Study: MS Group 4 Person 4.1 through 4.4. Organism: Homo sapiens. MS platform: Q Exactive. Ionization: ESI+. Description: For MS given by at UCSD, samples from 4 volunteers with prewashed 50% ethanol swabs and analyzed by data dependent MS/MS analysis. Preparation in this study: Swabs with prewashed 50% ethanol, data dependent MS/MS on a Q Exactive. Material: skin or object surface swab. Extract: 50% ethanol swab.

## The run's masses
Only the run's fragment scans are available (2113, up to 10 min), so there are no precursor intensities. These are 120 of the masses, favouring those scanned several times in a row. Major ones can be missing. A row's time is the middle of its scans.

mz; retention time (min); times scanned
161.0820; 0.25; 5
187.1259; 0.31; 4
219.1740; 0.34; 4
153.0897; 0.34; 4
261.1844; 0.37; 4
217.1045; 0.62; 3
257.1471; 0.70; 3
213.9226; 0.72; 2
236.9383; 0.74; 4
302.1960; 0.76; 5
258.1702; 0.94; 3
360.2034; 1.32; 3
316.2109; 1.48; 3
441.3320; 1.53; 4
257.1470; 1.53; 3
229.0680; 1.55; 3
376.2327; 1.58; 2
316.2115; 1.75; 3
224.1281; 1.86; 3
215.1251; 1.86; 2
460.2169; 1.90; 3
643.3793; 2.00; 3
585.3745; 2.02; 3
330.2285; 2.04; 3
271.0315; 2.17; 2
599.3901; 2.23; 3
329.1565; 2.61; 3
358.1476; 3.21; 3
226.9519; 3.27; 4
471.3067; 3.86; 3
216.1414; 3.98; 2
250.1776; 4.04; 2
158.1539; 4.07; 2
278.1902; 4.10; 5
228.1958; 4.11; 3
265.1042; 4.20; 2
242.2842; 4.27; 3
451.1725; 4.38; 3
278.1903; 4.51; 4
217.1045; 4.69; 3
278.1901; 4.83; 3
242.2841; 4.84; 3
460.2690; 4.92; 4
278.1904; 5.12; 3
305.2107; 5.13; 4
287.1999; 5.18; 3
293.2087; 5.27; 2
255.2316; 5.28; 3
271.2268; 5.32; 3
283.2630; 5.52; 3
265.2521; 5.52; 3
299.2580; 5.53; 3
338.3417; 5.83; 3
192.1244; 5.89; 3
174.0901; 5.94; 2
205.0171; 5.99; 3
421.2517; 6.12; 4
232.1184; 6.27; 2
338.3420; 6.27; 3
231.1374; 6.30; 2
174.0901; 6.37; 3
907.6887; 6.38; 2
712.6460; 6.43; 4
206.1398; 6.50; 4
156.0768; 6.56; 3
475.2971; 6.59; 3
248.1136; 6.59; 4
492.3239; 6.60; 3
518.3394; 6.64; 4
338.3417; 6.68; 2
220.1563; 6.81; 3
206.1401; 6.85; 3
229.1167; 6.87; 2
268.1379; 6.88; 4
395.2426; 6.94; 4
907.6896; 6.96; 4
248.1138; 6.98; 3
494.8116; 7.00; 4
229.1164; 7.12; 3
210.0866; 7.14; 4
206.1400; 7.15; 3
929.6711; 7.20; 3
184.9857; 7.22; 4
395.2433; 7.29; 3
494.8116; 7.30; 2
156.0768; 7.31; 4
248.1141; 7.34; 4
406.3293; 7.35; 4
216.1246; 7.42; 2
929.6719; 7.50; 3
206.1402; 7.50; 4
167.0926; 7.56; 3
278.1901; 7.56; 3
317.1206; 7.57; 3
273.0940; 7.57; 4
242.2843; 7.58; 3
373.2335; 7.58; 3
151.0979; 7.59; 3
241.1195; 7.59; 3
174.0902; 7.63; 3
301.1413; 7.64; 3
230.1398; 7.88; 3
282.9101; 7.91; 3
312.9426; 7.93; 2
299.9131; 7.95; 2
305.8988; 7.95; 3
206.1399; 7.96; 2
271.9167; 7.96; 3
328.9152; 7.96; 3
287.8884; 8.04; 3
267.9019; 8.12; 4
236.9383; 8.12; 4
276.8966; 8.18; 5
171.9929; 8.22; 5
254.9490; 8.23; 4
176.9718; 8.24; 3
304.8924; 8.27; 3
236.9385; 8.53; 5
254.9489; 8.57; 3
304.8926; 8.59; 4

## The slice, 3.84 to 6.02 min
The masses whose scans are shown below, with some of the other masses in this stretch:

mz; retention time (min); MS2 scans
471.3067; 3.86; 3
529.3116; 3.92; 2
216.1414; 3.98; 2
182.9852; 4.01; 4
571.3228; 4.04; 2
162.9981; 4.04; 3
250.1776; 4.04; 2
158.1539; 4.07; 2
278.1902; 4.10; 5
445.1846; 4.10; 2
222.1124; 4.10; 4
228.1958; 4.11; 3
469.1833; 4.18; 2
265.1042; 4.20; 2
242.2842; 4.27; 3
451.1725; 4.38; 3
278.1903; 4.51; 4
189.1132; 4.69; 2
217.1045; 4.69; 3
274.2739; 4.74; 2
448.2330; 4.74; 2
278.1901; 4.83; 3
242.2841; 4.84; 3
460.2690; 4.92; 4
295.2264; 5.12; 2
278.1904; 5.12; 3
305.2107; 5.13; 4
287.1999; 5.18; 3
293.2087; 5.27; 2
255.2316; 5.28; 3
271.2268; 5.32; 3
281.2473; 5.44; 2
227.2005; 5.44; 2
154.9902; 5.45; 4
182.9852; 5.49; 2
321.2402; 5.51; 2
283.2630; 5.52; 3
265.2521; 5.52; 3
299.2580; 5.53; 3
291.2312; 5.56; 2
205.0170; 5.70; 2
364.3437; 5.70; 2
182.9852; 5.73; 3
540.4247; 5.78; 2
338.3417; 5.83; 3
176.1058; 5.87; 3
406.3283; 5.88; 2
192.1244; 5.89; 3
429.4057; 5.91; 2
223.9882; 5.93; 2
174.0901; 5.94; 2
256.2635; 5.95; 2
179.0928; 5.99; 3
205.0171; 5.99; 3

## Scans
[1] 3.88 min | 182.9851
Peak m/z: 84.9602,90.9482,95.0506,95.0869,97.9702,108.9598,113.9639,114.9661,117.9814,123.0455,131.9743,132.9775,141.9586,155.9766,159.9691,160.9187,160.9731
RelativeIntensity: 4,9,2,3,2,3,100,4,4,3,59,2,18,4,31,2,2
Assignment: Reads as inorganic or metal-containing ion.

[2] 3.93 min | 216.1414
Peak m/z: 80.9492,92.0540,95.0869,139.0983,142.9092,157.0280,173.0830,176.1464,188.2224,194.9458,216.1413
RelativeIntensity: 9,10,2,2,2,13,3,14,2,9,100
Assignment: Unknown.

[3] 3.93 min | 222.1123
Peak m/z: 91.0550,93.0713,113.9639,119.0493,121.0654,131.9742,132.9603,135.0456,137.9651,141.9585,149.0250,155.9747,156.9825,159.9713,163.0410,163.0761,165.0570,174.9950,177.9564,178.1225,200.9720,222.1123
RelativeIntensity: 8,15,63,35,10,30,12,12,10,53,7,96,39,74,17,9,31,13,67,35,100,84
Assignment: Tentative composition C12H16NO3+. This spectrum alone may not be enough to confirm it. Some main peaks are unassigned, so the spectrum may be mixed.

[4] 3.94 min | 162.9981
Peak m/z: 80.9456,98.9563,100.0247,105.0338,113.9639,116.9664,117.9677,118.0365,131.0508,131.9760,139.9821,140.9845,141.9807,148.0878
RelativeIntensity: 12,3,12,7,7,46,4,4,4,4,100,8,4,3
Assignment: Reads as inorganic or metal-containing ion.

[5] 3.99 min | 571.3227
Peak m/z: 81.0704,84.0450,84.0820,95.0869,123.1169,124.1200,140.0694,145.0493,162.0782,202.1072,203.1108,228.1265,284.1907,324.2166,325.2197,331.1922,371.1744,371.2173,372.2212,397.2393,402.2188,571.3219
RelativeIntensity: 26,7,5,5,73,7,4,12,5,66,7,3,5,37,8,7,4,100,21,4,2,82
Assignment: Low-mass fragments fit 123.1169 C9H15+, 84.0450 C4H6NO+, 81.0704 C6H9+.

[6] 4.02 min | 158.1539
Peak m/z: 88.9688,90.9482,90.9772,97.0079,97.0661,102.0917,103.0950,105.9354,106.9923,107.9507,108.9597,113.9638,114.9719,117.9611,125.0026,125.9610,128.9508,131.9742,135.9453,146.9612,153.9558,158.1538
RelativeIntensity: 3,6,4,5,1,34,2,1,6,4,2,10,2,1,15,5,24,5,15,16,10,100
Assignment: Tentative composition C9H20NO+.

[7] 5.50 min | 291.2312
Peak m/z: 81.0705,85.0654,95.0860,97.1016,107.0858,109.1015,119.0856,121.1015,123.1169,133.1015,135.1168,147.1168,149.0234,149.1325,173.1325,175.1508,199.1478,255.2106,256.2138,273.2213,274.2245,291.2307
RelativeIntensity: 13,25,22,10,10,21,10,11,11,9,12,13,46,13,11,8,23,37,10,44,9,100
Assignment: Losses from the precursor: H2O to 273.2213, 2 H2O to 255.2106. Low-mass fragments fit 149.1325 C11H17+, 147.1168 C11H15+, 109.1015 C8H13+, 95.0860 C7H11+, 85.0654 C5H9O+.

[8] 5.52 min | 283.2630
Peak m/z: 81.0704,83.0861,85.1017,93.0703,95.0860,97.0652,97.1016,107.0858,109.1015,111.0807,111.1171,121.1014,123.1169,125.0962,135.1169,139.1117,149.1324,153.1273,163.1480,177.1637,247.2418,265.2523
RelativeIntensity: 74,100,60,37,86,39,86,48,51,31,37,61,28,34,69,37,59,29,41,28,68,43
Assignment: Ion C18H35O2+, likely [M+H]+ of C18H34O2; structure open. Likely class: Fatty Acyls.

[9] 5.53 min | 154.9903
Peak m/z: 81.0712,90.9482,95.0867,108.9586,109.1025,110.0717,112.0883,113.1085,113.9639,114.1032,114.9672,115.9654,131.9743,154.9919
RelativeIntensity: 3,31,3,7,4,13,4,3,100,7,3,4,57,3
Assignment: Reads as inorganic or metal-containing ion.

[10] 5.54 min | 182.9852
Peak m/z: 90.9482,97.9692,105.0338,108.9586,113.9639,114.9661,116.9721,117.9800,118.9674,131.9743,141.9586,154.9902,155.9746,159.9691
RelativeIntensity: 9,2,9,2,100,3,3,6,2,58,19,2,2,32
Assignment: Reads as inorganic or metal-containing ion.

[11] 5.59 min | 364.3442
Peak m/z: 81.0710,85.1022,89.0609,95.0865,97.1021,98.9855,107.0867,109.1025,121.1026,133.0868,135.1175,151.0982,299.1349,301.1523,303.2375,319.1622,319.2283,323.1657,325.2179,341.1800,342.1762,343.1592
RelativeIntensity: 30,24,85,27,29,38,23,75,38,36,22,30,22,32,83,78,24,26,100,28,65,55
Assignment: Low-mass fragments fit 151.0982 C7H11N4+, 135.1175 C10H15+, 133.0868 C6H13O3+.

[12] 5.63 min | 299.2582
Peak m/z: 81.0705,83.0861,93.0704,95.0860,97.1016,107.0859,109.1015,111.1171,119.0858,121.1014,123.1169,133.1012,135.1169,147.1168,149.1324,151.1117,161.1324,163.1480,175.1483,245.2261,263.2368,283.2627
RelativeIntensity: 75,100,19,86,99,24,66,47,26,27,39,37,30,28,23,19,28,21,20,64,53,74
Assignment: Ion C18H35O3+, likely [M+H]+ of C18H34O3; structure open.
Candidates for C18H34O3 [M+H]+, with the chance of each:
  FA 18:1+1O, CCCCCCCCC1OC1CCCCCCCC(=O)O 31%
  10-Oxooctadecanoic acid, CCCCCCCCC(=O)CCCCCCCCC(=O)O 5%
  12-Oxooctadecanoic acid, CCCCCCC(=O)CCCCCCCCCCC(=O)O 4%
  other 60%

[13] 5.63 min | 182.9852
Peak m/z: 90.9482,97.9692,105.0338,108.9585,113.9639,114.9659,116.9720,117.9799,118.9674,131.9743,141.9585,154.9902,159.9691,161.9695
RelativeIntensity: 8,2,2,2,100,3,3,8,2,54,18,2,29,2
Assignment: Reads as inorganic or metal-containing ion.

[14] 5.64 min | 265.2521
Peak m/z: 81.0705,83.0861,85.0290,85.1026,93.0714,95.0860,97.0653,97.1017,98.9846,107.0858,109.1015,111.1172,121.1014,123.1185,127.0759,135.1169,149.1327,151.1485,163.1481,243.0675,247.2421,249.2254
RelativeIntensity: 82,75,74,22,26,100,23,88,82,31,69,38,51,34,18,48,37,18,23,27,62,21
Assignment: Appears at about the same time as scan 8, and the two masses fit one molecule, C18H34O2, as [M+H]+ there and [M+H-H2O]+ here. From this scan alone: Losses from the precursor: H2O to 247.2421. Low-mass fragments fit 109.1015 C8H13+, 97.1017 C7H13+, 95.0860 C7H11+, 83.0861 C6H11+, 81.0705 C6H9+.

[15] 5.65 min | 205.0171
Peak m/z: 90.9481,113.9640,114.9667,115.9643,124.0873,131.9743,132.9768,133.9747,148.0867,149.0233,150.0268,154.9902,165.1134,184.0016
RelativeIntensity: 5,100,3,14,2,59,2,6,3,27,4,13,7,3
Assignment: Probably not a sample metabolite as such: iron adduct ion, FeC7H9N4+.

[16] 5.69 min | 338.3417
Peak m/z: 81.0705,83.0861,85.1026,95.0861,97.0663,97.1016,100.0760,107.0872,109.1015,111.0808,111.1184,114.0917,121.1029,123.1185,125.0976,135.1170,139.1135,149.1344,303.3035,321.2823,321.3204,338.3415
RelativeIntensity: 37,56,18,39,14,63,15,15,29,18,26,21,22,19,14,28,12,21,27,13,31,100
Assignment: Ion C22H44NO+, likely [M+H]+ of C22H43NO; structure open.

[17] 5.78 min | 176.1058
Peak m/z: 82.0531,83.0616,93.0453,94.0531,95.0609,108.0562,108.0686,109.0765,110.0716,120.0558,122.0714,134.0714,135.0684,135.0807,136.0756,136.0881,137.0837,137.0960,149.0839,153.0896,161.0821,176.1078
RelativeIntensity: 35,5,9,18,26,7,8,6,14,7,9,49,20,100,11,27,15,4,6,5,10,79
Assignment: Low-mass fragments fit 136.0756 C8H10NO+, 135.0807 C9H11O+, 134.0714 C7H8N3+, 122.0714 C6H8N3+, 110.0716 C5H8N3+.

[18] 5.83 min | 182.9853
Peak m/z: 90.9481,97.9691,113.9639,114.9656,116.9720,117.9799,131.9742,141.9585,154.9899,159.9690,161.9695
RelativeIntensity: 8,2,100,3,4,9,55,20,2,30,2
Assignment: Reads as inorganic or metal-containing ion.

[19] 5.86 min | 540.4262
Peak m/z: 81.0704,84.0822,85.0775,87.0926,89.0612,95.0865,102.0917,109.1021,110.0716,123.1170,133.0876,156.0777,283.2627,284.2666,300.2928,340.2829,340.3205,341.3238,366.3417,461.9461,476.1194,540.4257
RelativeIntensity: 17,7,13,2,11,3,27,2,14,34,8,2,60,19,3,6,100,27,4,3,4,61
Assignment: Ion C31H58NO6+, likely [M+H]+ of C31H57NO6; structure open.

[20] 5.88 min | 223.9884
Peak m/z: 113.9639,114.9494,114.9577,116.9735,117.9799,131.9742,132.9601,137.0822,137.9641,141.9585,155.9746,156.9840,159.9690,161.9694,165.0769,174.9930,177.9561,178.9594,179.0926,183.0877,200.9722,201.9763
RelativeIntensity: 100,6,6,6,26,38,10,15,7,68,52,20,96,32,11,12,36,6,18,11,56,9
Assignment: Reads as inorganic or metal-containing ion.

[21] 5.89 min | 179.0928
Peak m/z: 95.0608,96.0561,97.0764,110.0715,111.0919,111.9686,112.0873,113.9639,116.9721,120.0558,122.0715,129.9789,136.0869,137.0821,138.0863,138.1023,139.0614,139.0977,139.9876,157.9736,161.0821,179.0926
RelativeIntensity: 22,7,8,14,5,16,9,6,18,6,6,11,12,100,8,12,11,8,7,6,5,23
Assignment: Ion C8H11N4O+, likely [M+H]+ of C8H10N4O; structure open.

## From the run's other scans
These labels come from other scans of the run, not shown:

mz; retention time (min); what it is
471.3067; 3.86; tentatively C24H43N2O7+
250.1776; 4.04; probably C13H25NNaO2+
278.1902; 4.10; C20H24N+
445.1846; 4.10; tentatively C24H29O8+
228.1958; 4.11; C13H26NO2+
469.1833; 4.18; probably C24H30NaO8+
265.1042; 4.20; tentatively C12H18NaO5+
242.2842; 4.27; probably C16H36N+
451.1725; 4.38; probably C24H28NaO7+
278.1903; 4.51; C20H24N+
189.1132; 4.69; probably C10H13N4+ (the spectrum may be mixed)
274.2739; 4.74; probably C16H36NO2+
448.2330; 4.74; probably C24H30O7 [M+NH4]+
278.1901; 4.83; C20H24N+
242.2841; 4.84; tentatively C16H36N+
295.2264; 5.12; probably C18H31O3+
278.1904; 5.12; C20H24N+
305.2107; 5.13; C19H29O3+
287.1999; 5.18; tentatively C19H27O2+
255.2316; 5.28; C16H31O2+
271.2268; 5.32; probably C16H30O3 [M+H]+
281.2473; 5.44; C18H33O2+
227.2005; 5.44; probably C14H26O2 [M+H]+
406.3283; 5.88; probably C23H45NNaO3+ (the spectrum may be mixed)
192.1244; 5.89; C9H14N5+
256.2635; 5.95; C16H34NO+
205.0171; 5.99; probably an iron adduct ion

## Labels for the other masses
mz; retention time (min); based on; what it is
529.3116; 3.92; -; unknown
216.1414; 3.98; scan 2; unknown
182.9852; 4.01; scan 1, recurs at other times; probably an inorganic or metal-containing ion (perhaps background, or a peak's tail)
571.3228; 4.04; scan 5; unknown
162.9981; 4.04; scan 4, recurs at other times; probably an inorganic or metal-containing ion (perhaps background, or a peak's tail)
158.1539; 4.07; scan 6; tentatively C9H20NO+
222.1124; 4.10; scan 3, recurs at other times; tentatively C12H16NO3+ (the spectrum may be mixed) (perhaps background, or a peak's tail)
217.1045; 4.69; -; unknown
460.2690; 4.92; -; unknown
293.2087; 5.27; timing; probably [M+Na]+ of the molecule that gives 271.2268 (C16H30O3)
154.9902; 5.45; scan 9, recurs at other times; probably an inorganic or metal-containing ion (perhaps background, or a peak's tail)
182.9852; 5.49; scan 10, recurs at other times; probably an inorganic or metal-containing ion (perhaps background, or a peak's tail)
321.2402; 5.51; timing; probably [M+Na]+ of the molecule that gives 299.2580 (C18H34O3)
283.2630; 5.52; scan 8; probably C18H34O2 [M+H]+
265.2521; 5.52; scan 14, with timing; probably [M+H-H2O]+ of the molecule that gives 283.2630 (C18H34O2)
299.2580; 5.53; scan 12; probably C18H34O3 [M+H]+
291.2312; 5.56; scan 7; unknown
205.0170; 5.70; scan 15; probably an iron adduct ion
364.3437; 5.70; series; probably a PEG-type polymer or detergent, one of a series 44.026 Da apart in neutral mass
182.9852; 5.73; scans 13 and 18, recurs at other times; probably an inorganic or metal-containing ion (perhaps background, or a peak's tail)
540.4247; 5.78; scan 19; probably C31H57NO6 [M+H]+
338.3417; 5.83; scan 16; probably C22H43NO [M+H]+
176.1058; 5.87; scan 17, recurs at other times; unknown (perhaps background, or a peak's tail)
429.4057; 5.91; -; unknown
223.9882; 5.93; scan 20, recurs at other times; probably an inorganic or metal-containing ion (perhaps background, or a peak's tail)
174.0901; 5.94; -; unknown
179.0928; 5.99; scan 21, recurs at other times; probably C8H10N4O [M+H]+ (perhaps background, or a peak's tail)

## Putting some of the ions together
- At 5.32 min, 2 masses probably come from one molecule, C16H30O3: 271.2268 [M+H]+ and 293.2087 [M+Na]+.
- At 5.52 min, 2 masses probably come from one molecule, C18H34O2: 283.2630 [M+H]+ and 265.2521 [M+H-H2O]+.
- At 5.53 min, 2 masses probably come from one molecule, C18H34O3: 299.2580 [M+H]+ and 321.2402 [M+Na]+.